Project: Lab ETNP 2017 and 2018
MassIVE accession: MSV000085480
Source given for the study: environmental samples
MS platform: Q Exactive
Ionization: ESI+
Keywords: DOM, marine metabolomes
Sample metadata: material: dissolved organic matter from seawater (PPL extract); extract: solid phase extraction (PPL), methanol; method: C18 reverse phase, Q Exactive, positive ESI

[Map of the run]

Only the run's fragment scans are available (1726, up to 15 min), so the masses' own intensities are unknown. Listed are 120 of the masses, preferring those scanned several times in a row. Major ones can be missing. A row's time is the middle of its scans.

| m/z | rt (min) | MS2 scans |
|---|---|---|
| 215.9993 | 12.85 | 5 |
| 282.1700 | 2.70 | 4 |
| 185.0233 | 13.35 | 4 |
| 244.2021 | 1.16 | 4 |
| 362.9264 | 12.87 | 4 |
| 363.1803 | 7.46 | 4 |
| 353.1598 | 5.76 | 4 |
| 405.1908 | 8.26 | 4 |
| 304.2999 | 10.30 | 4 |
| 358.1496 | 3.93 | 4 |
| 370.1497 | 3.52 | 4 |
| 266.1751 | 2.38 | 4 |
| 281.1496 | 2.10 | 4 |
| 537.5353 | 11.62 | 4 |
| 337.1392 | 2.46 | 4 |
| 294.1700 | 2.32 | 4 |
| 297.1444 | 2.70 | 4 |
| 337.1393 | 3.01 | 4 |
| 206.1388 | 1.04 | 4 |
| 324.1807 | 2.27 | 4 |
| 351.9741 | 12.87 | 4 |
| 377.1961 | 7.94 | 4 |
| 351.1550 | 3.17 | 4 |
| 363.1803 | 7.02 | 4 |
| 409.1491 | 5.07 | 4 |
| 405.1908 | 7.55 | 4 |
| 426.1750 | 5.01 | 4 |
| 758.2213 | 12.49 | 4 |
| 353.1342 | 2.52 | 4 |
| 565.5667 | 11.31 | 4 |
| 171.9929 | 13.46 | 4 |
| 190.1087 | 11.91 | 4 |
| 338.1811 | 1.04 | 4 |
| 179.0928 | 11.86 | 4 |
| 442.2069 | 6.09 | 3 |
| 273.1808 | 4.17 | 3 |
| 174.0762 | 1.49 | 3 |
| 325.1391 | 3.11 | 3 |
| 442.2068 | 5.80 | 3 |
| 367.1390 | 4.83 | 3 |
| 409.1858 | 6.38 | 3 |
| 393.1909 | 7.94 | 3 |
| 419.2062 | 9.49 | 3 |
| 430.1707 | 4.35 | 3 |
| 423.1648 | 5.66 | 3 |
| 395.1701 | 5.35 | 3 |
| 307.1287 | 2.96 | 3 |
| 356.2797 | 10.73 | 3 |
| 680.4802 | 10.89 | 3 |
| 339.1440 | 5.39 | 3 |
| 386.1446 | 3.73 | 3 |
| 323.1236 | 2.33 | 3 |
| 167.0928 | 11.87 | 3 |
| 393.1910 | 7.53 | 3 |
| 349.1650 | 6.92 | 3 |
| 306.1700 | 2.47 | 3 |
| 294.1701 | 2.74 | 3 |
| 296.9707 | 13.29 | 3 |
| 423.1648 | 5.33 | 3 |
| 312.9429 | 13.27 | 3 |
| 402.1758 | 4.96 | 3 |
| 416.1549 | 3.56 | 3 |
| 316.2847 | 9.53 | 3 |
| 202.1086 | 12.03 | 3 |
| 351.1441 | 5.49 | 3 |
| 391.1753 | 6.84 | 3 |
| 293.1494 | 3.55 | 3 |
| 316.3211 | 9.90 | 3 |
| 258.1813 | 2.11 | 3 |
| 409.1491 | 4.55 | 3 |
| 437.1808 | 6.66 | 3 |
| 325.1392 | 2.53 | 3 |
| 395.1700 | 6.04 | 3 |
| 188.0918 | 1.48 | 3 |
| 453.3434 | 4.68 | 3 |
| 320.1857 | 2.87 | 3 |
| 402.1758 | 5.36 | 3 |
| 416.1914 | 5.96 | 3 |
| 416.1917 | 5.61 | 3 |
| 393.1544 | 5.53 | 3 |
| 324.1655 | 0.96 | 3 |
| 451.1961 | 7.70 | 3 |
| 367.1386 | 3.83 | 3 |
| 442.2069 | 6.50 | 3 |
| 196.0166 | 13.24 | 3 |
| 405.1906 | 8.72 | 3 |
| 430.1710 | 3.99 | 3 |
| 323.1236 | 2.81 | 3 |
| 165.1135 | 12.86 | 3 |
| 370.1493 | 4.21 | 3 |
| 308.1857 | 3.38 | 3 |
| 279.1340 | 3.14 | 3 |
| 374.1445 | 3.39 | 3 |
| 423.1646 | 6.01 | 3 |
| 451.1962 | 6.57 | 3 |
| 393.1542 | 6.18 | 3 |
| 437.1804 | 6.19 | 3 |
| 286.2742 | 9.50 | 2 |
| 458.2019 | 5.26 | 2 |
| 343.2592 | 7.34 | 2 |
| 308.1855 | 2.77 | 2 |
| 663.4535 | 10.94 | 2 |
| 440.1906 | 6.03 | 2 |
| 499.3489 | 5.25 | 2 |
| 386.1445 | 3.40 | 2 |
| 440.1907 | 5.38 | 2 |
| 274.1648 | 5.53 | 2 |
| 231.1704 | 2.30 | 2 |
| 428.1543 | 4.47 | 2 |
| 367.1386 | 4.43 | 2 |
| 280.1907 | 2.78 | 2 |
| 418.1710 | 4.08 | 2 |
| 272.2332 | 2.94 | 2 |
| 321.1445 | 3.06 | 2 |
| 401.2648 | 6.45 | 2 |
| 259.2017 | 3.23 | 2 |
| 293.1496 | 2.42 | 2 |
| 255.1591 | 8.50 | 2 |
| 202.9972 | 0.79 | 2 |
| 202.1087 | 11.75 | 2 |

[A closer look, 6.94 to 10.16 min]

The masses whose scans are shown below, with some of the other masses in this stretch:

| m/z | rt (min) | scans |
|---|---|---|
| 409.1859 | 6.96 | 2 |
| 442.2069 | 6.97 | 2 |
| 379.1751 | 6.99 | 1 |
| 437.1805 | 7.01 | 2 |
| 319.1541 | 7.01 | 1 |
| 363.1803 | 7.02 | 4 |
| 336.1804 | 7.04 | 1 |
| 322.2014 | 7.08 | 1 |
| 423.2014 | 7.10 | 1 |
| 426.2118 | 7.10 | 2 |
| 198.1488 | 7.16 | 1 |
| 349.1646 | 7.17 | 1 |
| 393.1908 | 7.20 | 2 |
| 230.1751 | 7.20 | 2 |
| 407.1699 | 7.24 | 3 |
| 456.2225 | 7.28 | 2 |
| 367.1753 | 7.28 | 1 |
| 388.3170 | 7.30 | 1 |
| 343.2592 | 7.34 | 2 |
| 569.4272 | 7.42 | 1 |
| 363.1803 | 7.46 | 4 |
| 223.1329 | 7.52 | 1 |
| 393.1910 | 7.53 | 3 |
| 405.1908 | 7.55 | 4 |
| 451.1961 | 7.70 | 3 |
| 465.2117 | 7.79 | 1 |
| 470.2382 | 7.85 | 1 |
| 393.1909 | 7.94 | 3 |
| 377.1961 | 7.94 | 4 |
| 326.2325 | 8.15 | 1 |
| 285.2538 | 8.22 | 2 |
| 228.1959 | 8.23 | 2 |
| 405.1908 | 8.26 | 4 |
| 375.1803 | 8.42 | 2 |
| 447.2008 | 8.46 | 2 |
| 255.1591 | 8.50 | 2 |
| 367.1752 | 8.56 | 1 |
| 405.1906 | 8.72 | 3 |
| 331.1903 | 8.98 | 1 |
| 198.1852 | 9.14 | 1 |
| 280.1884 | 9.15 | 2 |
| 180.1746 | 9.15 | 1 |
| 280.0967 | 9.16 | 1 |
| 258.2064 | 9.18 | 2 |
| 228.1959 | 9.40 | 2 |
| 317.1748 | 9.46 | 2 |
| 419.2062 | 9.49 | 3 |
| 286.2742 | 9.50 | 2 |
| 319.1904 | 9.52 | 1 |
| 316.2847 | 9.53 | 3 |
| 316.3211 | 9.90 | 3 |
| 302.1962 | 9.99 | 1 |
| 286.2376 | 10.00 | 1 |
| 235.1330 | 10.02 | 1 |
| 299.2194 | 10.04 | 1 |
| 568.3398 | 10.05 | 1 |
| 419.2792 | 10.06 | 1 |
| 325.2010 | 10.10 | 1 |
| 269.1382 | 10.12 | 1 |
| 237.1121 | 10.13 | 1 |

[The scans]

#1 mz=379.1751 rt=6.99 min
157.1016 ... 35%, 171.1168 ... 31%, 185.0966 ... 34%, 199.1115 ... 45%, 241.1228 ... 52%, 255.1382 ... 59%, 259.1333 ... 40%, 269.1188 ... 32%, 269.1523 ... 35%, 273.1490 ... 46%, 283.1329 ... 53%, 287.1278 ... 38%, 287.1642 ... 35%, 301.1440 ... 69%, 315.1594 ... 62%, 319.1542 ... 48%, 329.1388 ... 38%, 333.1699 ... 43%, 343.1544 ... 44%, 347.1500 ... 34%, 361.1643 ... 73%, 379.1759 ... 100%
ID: The ion is C20H27O7+.
Peak formulas, by exact mass:
157.1016: C12H13+
171.1168: C13H15+
185.0966: C13H13O+
199.1115: C14H15O+
241.1228: C16H17O2+
255.1382: C17H19O2+
259.1333: C16H19O3+
273.1490: C17H21O3+
283.1329: C18H19O3+
287.1278: C17H19O4+
287.1642: C18H23O3+
301.1440: C18H21O4+
315.1594: C19H23O4+
319.1542: C18H23O5+
329.1388: C19H21O5+
333.1699: C19H25O5+
343.1544: C20H23O5+
347.1500: C19H23O6+
361.1643: C20H25O6+
379.1759: precursor

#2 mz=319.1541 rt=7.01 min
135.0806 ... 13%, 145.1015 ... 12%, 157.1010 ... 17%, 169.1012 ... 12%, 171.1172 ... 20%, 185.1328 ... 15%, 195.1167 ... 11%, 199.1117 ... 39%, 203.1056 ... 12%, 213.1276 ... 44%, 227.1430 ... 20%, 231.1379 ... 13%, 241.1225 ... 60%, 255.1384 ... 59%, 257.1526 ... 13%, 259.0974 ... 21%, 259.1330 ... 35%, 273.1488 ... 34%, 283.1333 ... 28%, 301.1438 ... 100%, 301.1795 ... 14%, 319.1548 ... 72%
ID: The ion is C18H23O5+.
Peak formulas, by exact mass:
135.0806: C9H11O+
145.1015: C11H13+
157.1010: C12H13+
169.1012: C13H13+
171.1172: C13H15+
185.1328: C14H17+
195.1167: C15H15+
199.1117: C14H15O+
213.1276: C15H17O+
227.1430: C16H19O+
231.1379: C15H19O2+
241.1225: C16H17O2+
255.1384: C17H19O2+
259.0974: C15H15O4+
259.1330: C16H19O3+
273.1488: C17H21O3+
283.1333: C18H19O3+
301.1438: C18H21O4+
319.1548: precursor

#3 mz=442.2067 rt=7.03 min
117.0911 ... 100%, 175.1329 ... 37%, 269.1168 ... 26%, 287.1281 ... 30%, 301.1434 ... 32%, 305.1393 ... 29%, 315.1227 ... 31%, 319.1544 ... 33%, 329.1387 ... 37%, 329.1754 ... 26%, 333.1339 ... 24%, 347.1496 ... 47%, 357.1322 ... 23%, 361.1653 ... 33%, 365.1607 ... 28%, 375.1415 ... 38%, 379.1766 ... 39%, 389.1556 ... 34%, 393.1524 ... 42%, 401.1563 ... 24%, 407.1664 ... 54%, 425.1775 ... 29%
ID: C21H32NO9+; most likely C21H28O9 as [M+NH4]+. No structure assigned.
Peak formulas, by exact mass:
117.0911: C6H13O2+
175.1329: C9H19O3+
301.1434: C18H21O4+
305.1393: C17H21O5+
315.1227: C18H19O5+
319.1544: C18H23O5+
329.1387: C19H21O5+
329.1754: C20H25O4+
333.1339: C18H21O6+
347.1496: C19H23O6+
357.1322: C20H21O6+
361.1653: C20H25O6+
365.1607: C19H25O7+
379.1766: C20H27O7+

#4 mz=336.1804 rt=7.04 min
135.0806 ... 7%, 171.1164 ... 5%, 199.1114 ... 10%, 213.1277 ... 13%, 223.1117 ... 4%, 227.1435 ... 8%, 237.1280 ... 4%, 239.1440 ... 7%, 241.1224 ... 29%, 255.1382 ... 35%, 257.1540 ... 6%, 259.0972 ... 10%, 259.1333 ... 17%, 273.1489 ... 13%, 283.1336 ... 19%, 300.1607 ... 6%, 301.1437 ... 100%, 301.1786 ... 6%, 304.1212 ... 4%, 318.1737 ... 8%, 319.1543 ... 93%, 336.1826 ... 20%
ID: C18H26NO5+; most likely C18H22O5 as [M+NH4]+. No structure assigned.
Peak formulas, by exact mass:
135.0806: C9H11O+
171.1164: C13H15+
199.1114: C14H15O+
213.1277: C15H17O+
223.1117: C16H15O+
227.1435: C16H19O+
237.1280: C17H17O+
239.1440: C17H19O+
241.1224: C16H17O2+
255.1382: C17H19O2+
257.1540: C17H21O2+
259.0972: C15H15O4+
259.1333: C16H19O3+
273.1489: C17H21O3+
283.1336: C18H19O3+
300.1607: C18H22NO3+
301.1437: C18H21O4+
319.1543: C18H23O5+
336.1826: precursor

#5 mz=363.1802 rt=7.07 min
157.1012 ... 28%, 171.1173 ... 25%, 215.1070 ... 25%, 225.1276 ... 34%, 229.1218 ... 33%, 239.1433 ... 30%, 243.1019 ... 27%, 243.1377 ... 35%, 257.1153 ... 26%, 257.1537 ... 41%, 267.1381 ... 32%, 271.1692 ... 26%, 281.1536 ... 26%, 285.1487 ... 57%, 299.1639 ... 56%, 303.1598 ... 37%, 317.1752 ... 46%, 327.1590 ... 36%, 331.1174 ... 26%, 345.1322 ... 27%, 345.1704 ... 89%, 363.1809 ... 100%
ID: The ion is C20H27O6+.
Peak formulas, by exact mass:
157.1012: C12H13+
171.1173: C13H15+
215.1070: C14H15O2+
225.1276: C16H17O+
229.1218: C15H17O2+
239.1433: C17H19O+
243.1019: C15H15O3+
243.1377: C16H19O2+
257.1537: C17H21O2+
267.1381: C18H19O2+
271.1692: C18H23O2+
281.1536: C19H21O2+
285.1487: C18H21O3+
299.1639: C19H23O3+
303.1598: C18H23O4+
317.1752: C19H25O4+
327.1590: C20H23O4+
345.1704: C20H25O5+
363.1809: precursor

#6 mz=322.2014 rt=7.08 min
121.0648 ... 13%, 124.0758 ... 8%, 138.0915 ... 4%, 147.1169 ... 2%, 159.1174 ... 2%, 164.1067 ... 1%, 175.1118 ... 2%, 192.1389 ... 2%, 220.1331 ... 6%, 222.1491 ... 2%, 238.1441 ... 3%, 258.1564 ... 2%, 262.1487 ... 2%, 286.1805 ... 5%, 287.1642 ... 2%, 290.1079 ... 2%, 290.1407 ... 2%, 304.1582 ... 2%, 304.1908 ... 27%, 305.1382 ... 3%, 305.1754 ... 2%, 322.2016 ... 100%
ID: The ion is C18H28NO4+.
Peak formulas, by exact mass:
121.0648: C8H9O+
124.0758: C7H10NO+
138.0915: C8H12NO+
147.1169: C11H15+
159.1174: C12H15+
164.1067: C10H14NO+
175.1118: C12H15O+
192.1389: C12H18NO+
220.1331: C13H18NO2+
222.1491: C13H20NO2+
238.1441: C13H20NO3+
286.1805: C18H24NO2+
287.1642: C18H23O3+
304.1908: C18H26NO3+
305.1754: C18H25O4+
322.2016: precursor

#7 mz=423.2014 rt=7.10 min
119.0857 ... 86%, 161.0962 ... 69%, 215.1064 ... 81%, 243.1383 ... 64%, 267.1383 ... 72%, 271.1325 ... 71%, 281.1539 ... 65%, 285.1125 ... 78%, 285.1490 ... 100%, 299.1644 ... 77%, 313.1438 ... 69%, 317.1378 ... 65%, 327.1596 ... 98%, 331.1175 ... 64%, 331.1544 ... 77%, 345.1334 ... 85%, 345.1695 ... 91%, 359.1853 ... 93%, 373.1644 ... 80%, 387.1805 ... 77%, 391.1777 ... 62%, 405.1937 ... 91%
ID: C22H31O8+; most likely C22H30O8 as [M+H]+. No structure assigned.
Peak formulas, by exact mass:
119.0857: C9H11+
161.0962: C11H13O+
215.1064: C14H15O2+
243.1383: C16H19O2+
271.1325: C17H19O3+
281.1539: C19H21O2+
285.1490: C18H21O3+
299.1644: C19H23O3+
313.1438: C19H21O4+
317.1378: C18H21O5+
327.1596: C20H23O4+
331.1544: C19H23O5+
345.1334: C19H21O6+
345.1695: C20H25O5+
359.1853: C21H27O5+
373.1644: C21H25O6+
387.1805: C22H27O6+

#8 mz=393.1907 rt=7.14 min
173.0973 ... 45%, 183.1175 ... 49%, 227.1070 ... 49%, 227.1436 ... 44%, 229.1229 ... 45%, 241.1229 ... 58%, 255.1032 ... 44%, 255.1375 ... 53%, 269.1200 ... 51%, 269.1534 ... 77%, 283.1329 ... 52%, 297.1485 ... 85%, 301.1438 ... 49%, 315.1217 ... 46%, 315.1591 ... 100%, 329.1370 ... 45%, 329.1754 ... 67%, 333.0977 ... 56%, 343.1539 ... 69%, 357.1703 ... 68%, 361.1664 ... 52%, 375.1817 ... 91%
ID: C21H29O7+; most likely C21H28O7 as [M+H]+. No structure assigned.
Peak formulas, by exact mass:
183.1175: C14H15+
227.1070: C15H15O2+
227.1436: C16H19O+
229.1229: C15H17O2+
241.1229: C16H17O2+
255.1375: C17H19O2+
269.1534: C18H21O2+
283.1329: C18H19O3+
297.1485: C19H21O3+
301.1438: C18H21O4+
315.1217: C18H19O5+
315.1591: C19H23O4+
329.1754: C20H25O4+
343.1539: C20H23O5+
357.1703: C21H25O5+
375.1817: C21H27O6+

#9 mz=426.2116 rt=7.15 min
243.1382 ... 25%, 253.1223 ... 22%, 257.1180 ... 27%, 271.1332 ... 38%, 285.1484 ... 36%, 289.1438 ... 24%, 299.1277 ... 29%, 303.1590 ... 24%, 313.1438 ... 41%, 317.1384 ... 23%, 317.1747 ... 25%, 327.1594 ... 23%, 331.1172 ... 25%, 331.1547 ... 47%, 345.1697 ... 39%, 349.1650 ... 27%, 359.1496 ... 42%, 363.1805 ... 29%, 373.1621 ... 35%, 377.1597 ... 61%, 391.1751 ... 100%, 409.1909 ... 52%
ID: C21H32NO8+; most likely C21H28O8 as [M+NH4]+. No structure assigned.
Peak formulas, by exact mass:
243.1382: C16H19O2+
285.1484: C18H21O3+
289.1438: C17H21O4+
299.1277: C18H19O4+
303.1590: C18H23O4+
313.1438: C19H21O4+
317.1384: C18H21O5+
317.1747: C19H25O4+
327.1594: C20H23O4+
331.1172: C18H19O6+
331.1547: C19H23O5+
345.1697: C20H25O5+
349.1650: C19H25O6+
359.1496: C20H23O6+
363.1805: C20H27O6+
377.1597: C20H25O7+
391.1751: C21H27O7+

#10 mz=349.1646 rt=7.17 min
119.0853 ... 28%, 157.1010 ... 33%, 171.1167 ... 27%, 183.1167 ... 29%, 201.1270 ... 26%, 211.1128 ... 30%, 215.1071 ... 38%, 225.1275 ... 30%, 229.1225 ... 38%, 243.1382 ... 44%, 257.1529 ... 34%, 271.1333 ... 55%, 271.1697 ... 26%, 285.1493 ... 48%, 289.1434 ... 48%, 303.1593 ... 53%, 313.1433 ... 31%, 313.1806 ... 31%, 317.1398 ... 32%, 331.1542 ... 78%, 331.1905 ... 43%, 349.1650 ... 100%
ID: The ion is C19H25O6+.
Peak formulas, by exact mass:
119.0853: C9H11+
157.1010: C12H13+
171.1167: C13H15+
183.1167: C14H15+
201.1270: C14H17O+
211.1128: C15H15O+
215.1071: C14H15O2+
225.1275: C16H17O+
229.1225: C15H17O2+
243.1382: C16H19O2+
257.1529: C17H21O2+
271.1333: C17H19O3+
271.1697: C18H23O2+
285.1493: C18H21O3+
289.1434: C17H21O4+
303.1593: C18H23O4+
313.1433: C19H21O4+
317.1398: C18H21O5+
331.1542: C19H23O5+
349.1650: precursor

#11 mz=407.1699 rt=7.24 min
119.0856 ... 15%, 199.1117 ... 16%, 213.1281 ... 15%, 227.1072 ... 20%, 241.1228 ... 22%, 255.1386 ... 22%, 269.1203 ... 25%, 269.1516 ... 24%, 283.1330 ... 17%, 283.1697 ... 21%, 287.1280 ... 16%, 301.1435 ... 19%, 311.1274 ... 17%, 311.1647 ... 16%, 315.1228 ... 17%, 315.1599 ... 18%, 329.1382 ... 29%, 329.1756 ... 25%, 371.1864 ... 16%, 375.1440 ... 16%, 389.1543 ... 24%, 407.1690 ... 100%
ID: C21H27O8+; most likely C21H26O8 as [M+H]+. No structure assigned.
Structure candidates for C21H26O8 [M+H]+, most likely first:
Ailantinol A, COC(=O)C(C)C1CC(=O)OC2CC3C(C)=CC(=O)C(O)C3(C)C3C(=O)OCC213 (6%)
COC(=O)CC1C(C)C(=O)OC2CC3C(C)=CC(=O)C(O)C3(C)C3C(=O)OCC213 (4%)
other (90%)
Peak formulas, by exact mass:
119.0856: C9H11+
199.1117: C14H15O+
213.1281: C15H17O+
227.1072: C15H15O2+
241.1228: C16H17O2+
255.1386: C17H19O2+
283.1330: C18H19O3+
283.1697: C19H23O2+
287.1280: C17H19O4+
301.1435: C18H21O4+
311.1274: C19H19O4+
311.1647: C20H23O3+
315.1228: C18H19O5+
315.1599: C19H23O4+
329.1382: C19H21O5+
329.1756: C20H25O4+
375.1440: C20H23O7+
407.1690: precursor

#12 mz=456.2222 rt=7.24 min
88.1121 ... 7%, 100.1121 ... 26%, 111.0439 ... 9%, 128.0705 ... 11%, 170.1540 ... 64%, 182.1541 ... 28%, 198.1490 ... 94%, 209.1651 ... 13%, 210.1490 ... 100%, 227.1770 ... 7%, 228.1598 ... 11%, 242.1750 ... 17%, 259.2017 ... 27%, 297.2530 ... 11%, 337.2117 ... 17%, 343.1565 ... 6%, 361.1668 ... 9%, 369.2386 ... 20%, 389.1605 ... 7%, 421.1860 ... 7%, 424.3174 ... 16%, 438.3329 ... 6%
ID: The ion is C22H34NO9+.
Peak formulas, by exact mass:
111.0439: C6H7O2+
170.1540: C10H20NO+
182.1541: C11H20NO+
198.1490: C11H20NO2+
210.1490: C12H20NO2+
228.1598: C12H22NO3+
242.1750: C13H24NO3+
389.1605: C21H25O7+
421.1860: C22H29O8+

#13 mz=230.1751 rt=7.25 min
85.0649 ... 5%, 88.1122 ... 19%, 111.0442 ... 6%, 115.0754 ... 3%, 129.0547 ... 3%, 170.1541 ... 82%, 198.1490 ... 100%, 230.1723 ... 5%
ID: C12H24NO3+; most likely C12H23NO3 as [M+H]+. No structure assigned. Class: Fatty Acyls.
Peak formulas, by exact mass:
85.0649: C5H9O+
88.1122: C5H14N+
111.0442: C6H7O2+
170.1541: C10H20NO+
198.1490: C11H20NO2+

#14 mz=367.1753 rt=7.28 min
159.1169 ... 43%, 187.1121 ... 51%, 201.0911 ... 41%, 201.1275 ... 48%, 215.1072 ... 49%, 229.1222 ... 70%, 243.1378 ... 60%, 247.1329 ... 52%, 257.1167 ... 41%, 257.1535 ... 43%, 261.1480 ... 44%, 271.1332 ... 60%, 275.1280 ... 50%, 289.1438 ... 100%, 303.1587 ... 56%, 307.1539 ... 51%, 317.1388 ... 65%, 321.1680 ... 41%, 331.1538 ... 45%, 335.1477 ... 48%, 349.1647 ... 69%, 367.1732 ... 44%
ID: The ion is C19H27O7+.
Peak formulas, by exact mass:
159.1169: C12H15+
187.1121: C13H15O+
201.0911: C13H13O2+
201.1275: C14H17O+
215.1072: C14H15O2+
229.1222: C15H17O2+
243.1378: C16H19O2+
247.1329: C15H19O3+
257.1167: C16H17O3+
257.1535: C17H21O2+
261.1480: C16H21O3+
271.1332: C17H19O3+
275.1280: C16H19O4+
289.1438: C17H21O4+
303.1587: C18H23O4+
307.1539: C17H23O5+
317.1388: C18H21O5+
331.1538: C19H23O5+
349.1647: C19H25O6+
367.1732: precursor

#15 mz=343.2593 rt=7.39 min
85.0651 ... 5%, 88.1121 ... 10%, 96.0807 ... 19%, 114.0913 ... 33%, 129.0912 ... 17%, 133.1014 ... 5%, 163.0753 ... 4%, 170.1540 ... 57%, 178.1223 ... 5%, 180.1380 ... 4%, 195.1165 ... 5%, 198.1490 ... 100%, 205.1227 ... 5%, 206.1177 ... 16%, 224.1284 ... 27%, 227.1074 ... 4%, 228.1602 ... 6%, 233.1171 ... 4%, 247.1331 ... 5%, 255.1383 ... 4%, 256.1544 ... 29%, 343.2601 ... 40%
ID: C18H35N2O4+; most likely C18H34N2O4 as [M+H]+. No structure assigned.
Structure candidates for C18H34N2O4 [M+H]+, most likely first:
CCCCCNC(=O)CCCCC(=O)NCCCCCC(=O)OC (in silico) (18%)
other (82%)
Peak formulas, by exact mass:
85.0651: C5H9O+
88.1121: C5H14N+
96.0807: C6H10N+
114.0913: C6H12NO+
129.0912: C7H13O2+
133.1014: C10H13+
163.0753: C10H11O2+
170.1540: C10H20NO+
178.1223: C11H16NO+
198.1490: C11H20NO2+
228.1602: C12H22NO3+
256.1544: C13H22NO4+
343.2601: precursor

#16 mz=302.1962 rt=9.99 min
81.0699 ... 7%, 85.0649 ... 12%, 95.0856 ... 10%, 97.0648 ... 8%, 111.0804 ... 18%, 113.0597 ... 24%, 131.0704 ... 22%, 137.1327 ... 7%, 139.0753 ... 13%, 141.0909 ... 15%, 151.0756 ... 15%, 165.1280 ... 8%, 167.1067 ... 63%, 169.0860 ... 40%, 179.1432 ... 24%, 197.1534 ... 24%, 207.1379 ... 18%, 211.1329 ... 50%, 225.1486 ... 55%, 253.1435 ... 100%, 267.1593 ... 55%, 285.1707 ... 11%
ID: The ion is C15H28NO5+.
Peak formulas, by exact mass:
81.0699: C6H9+
85.0649: C5H9O+
95.0856: C7H11+
97.0648: C6H9O+
111.0804: C7H11O+
113.0597: C6H9O2+
131.0704: C6H11O3+
137.1327: C10H17+
139.0753: C8H11O2+
141.0909: C8H13O2+
151.0756: C9H11O2+
165.1280: C11H17O+
167.1067: C10H15O2+
169.0860: C9H13O3+
179.1432: C12H19O+
197.1534: C12H21O2+
207.1379: C13H19O2+
211.1329: C12H19O3+
225.1486: C13H21O3+
253.1435: C14H21O4+
267.1593: C15H23O4+
285.1707: C15H25O5+

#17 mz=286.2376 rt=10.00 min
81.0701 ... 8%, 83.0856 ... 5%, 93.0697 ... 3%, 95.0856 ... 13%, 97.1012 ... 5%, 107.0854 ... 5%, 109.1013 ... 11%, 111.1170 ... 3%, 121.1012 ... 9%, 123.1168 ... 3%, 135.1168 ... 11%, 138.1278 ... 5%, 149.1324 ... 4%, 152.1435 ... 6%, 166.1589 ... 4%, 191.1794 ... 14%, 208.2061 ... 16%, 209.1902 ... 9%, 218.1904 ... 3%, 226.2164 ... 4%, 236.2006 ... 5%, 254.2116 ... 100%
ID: C16H32NO3+; most likely C16H31NO3 as [M+H]+. No structure assigned.
Peak formulas, by exact mass:
81.0701: C6H9+
83.0856: C6H11+
95.0856: C7H11+
97.1012: C7H13+
107.0854: C8H11+
109.1013: C8H13+
121.1012: C9H13+
135.1168: C10H15+
138.1278: C9H16N+
149.1324: C11H17+
152.1435: C10H18N+
191.1794: C14H23+
208.2061: C14H26N+
209.1902: C14H25O+
236.2006: C15H26NO+
254.2116: C15H28NO2+

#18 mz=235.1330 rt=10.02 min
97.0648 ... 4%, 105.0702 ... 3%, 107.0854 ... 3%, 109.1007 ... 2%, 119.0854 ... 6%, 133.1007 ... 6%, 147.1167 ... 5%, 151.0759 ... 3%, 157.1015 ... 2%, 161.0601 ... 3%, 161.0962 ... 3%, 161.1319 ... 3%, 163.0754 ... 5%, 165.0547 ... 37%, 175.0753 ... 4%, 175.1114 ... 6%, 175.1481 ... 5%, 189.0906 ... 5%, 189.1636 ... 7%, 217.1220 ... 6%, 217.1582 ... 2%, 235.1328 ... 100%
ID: The ion is C14H19O3+.
Peak formulas, by exact mass:
97.0648: C6H9O+
105.0702: C8H9+
107.0854: C8H11+
109.1007: C8H13+
119.0854: C9H11+
133.1007: C10H13+
147.1167: C11H15+
151.0759: C9H11O2+
157.1015: C12H13+
161.0601: C10H9O2+
161.0962: C11H13O+
161.1319: C12H17+
163.0754: C10H11O2+
165.0547: C9H9O3+
175.0753: C11H11O2+
175.1114: C12H15O+
189.0906: C12H13O2+
217.1220: C14H17O2+
235.1328: precursor

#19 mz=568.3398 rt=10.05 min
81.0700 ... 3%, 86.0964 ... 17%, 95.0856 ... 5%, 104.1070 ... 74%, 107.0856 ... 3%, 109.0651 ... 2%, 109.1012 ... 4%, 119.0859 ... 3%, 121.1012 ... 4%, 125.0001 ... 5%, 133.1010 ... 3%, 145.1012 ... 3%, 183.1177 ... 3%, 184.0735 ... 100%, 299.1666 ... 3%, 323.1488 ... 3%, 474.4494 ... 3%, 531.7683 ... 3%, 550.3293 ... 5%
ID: Level 3: LPC 22:6 | C30H50NO7P | [M+H]+.
Peak formulas, by exact mass:
86.0964: C5H12N+
95.0856: C7H11+
104.1070: C5H14NO+
121.1012: C9H13+
125.0001: C2H6O4P+
184.0735: C5H15NO4P+
550.3293: C30H49NO6P+

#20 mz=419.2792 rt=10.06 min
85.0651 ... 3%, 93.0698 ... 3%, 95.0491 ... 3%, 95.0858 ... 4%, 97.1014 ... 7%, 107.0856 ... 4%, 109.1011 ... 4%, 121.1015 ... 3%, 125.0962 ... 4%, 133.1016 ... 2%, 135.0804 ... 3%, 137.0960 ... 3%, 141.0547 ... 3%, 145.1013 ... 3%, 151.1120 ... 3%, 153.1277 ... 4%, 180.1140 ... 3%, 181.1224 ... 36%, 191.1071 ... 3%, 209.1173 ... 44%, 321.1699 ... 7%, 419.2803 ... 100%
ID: The ion is C25H39O5+. Class: Prenol lipids.
Peak formulas, by exact mass:
85.0651: C5H9O+
93.0698: C7H9+
95.0491: C6H7O+
95.0858: C7H11+
97.1014: C7H13+
107.0856: C8H11+
109.1011: C8H13+
121.1015: C9H13+
125.0962: C8H13O+
133.1016: C10H13+
135.0804: C9H11O+
137.0960: C9H13O+
141.0547: C7H9O3+
145.1013: C11H13+
151.1120: C10H15O+
153.1277: C10H17O+
181.1224: C11H17O2+
191.1071: C12H15O2+
209.1173: C12H17O3+
321.1699: C18H25O5+
419.2803: precursor

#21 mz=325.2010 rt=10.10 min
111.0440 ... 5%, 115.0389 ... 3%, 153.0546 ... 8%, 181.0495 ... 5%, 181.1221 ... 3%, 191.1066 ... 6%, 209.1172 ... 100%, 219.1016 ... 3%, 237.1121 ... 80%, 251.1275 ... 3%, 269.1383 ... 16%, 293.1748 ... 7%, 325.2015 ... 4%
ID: Tentative composition C18H29O5+.
Peak formulas, by exact mass:
111.0440: C6H7O2+
153.0546: C8H9O3+
181.0495: C9H9O4+
191.1066: C12H15O2+
209.1172: C12H17O3+
237.1121: C13H17O4+
269.1383: C14H21O5+
293.1748: C17H25O4+
325.2015: precursor

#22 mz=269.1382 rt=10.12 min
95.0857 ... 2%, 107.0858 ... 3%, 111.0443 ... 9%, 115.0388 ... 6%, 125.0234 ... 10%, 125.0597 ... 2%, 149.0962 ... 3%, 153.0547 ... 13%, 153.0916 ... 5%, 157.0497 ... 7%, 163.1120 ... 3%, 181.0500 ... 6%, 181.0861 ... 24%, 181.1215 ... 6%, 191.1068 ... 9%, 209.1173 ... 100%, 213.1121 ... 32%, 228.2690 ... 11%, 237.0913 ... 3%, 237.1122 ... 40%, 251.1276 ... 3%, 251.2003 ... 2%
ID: The ion is C14H21O5+.
Peak formulas, by exact mass:
111.0443: C6H7O2+
115.0388: C5H7O3+
125.0234: C6H5O3+
153.0547: C8H9O3+
153.0916: C9H13O2+
157.0497: C7H9O4+
181.0500: C9H9O4+
181.0861: C10H13O3+
181.1215: C11H17O2+
191.1068: C12H15O2+
209.1173: C12H17O3+
213.1121: C11H17O4+
237.1122: C13H17O4+

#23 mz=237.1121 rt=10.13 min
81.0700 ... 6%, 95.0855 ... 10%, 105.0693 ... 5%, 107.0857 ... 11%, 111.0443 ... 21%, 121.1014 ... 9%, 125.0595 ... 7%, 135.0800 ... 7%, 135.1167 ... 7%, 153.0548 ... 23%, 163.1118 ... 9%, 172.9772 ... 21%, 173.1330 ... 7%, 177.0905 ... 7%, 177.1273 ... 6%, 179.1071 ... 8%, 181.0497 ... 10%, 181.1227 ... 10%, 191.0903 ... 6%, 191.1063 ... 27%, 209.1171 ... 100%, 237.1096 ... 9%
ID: The ion is C13H17O4+.
Peak formulas, by exact mass:
81.0700: C6H9+
95.0855: C7H11+
105.0693: C8H9+
107.0857: C8H11+
111.0443: C6H7O2+
121.1014: C9H13+
125.0595: C7H9O2+
135.0800: C9H11O+
135.1167: C10H15+
153.0548: C8H9O3+
163.1118: C11H15O+
177.0905: C11H13O2+
179.1071: C11H15O2+
181.0497: C9H9O4+
181.1227: C11H17O2+
191.1063: C12H15O2+
209.1171: C12H17O3+
237.1096: precursor

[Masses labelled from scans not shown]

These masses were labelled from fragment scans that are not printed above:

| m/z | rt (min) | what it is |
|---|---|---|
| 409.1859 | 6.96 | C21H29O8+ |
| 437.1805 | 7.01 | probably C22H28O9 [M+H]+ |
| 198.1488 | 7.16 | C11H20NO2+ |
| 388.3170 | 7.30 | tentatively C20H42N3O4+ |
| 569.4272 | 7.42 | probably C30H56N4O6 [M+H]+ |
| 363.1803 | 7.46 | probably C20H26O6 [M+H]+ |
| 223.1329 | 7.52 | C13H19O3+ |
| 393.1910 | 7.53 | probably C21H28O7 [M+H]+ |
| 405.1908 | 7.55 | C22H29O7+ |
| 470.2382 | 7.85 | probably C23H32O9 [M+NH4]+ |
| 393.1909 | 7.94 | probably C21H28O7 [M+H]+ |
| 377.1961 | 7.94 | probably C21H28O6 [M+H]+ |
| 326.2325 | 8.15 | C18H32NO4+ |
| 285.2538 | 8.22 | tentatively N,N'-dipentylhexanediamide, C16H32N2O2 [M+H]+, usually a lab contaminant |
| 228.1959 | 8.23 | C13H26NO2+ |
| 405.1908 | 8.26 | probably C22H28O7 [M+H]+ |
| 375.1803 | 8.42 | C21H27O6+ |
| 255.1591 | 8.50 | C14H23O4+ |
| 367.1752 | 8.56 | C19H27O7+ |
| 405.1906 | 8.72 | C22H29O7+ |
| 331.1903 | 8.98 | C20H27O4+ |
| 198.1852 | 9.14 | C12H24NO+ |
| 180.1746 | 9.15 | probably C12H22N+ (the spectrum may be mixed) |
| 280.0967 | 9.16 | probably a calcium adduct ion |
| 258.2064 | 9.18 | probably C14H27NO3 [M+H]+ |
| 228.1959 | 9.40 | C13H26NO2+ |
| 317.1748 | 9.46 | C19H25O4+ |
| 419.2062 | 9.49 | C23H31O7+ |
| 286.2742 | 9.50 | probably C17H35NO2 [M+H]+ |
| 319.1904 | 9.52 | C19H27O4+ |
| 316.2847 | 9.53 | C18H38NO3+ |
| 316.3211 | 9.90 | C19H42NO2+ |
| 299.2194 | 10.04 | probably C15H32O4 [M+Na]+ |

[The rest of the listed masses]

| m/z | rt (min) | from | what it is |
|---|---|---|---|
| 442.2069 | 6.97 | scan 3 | probably C21H28O9 [M+NH4]+ |
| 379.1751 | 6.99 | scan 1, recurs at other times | C20H27O7+ (perhaps background, or a peak's tail) |
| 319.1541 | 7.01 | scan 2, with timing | probably [M+H]+ of the molecule that gives 336.1804 (C18H22O5) |
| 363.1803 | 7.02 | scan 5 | C20H27O6+ |
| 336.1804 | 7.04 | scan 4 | probably C18H22O5 [M+NH4]+ |
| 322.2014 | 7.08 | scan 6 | C18H28NO4+ |
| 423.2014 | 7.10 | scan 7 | probably C22H30O8 [M+H]+ |
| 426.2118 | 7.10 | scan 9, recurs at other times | probably C21H28O8 [M+NH4]+ (perhaps background, or a peak's tail) |
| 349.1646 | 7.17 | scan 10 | C19H25O6+ |
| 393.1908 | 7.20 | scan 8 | probably C21H28O7 [M+H]+ |
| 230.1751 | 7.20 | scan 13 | probably C12H23NO3 [M+H]+ |
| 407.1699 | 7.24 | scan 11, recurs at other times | probably C21H26O8 [M+H]+ (perhaps background, or a peak's tail) |
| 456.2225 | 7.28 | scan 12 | C22H34NO9+ |
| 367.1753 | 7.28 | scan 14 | C19H27O7+ |
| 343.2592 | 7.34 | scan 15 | probably C18H34N2O4 [M+H]+ |
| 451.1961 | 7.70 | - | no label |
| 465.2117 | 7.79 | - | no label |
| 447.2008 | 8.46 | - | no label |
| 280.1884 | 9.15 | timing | probably [M+Na]+ of the molecule that gives 258.2064 (C14H27NO3) |
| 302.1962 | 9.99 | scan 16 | C15H28NO5+ |
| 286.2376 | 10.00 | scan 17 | probably C16H31NO3 [M+H]+ |
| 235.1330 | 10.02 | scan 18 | C14H19O3+ |
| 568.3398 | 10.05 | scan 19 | LPC 22:6, C30H50NO7P [M+H]+ |
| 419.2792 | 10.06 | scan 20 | C25H39O5+ |
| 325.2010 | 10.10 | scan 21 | tentatively C18H29O5+ |
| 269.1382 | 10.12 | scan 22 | C14H21O5+ |
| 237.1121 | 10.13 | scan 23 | C13H17O4+ |

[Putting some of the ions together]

- At 7.04 min, 2 masses probably come from one molecule, C18H22O5: 336.1804 [M+NH4]+ and 319.1541 [M+H]+.
- At 9.18 min, 2 masses probably come from one molecule, C14H27NO3: 258.2064 [M+H]+ and 280.1884 [M+Na]+.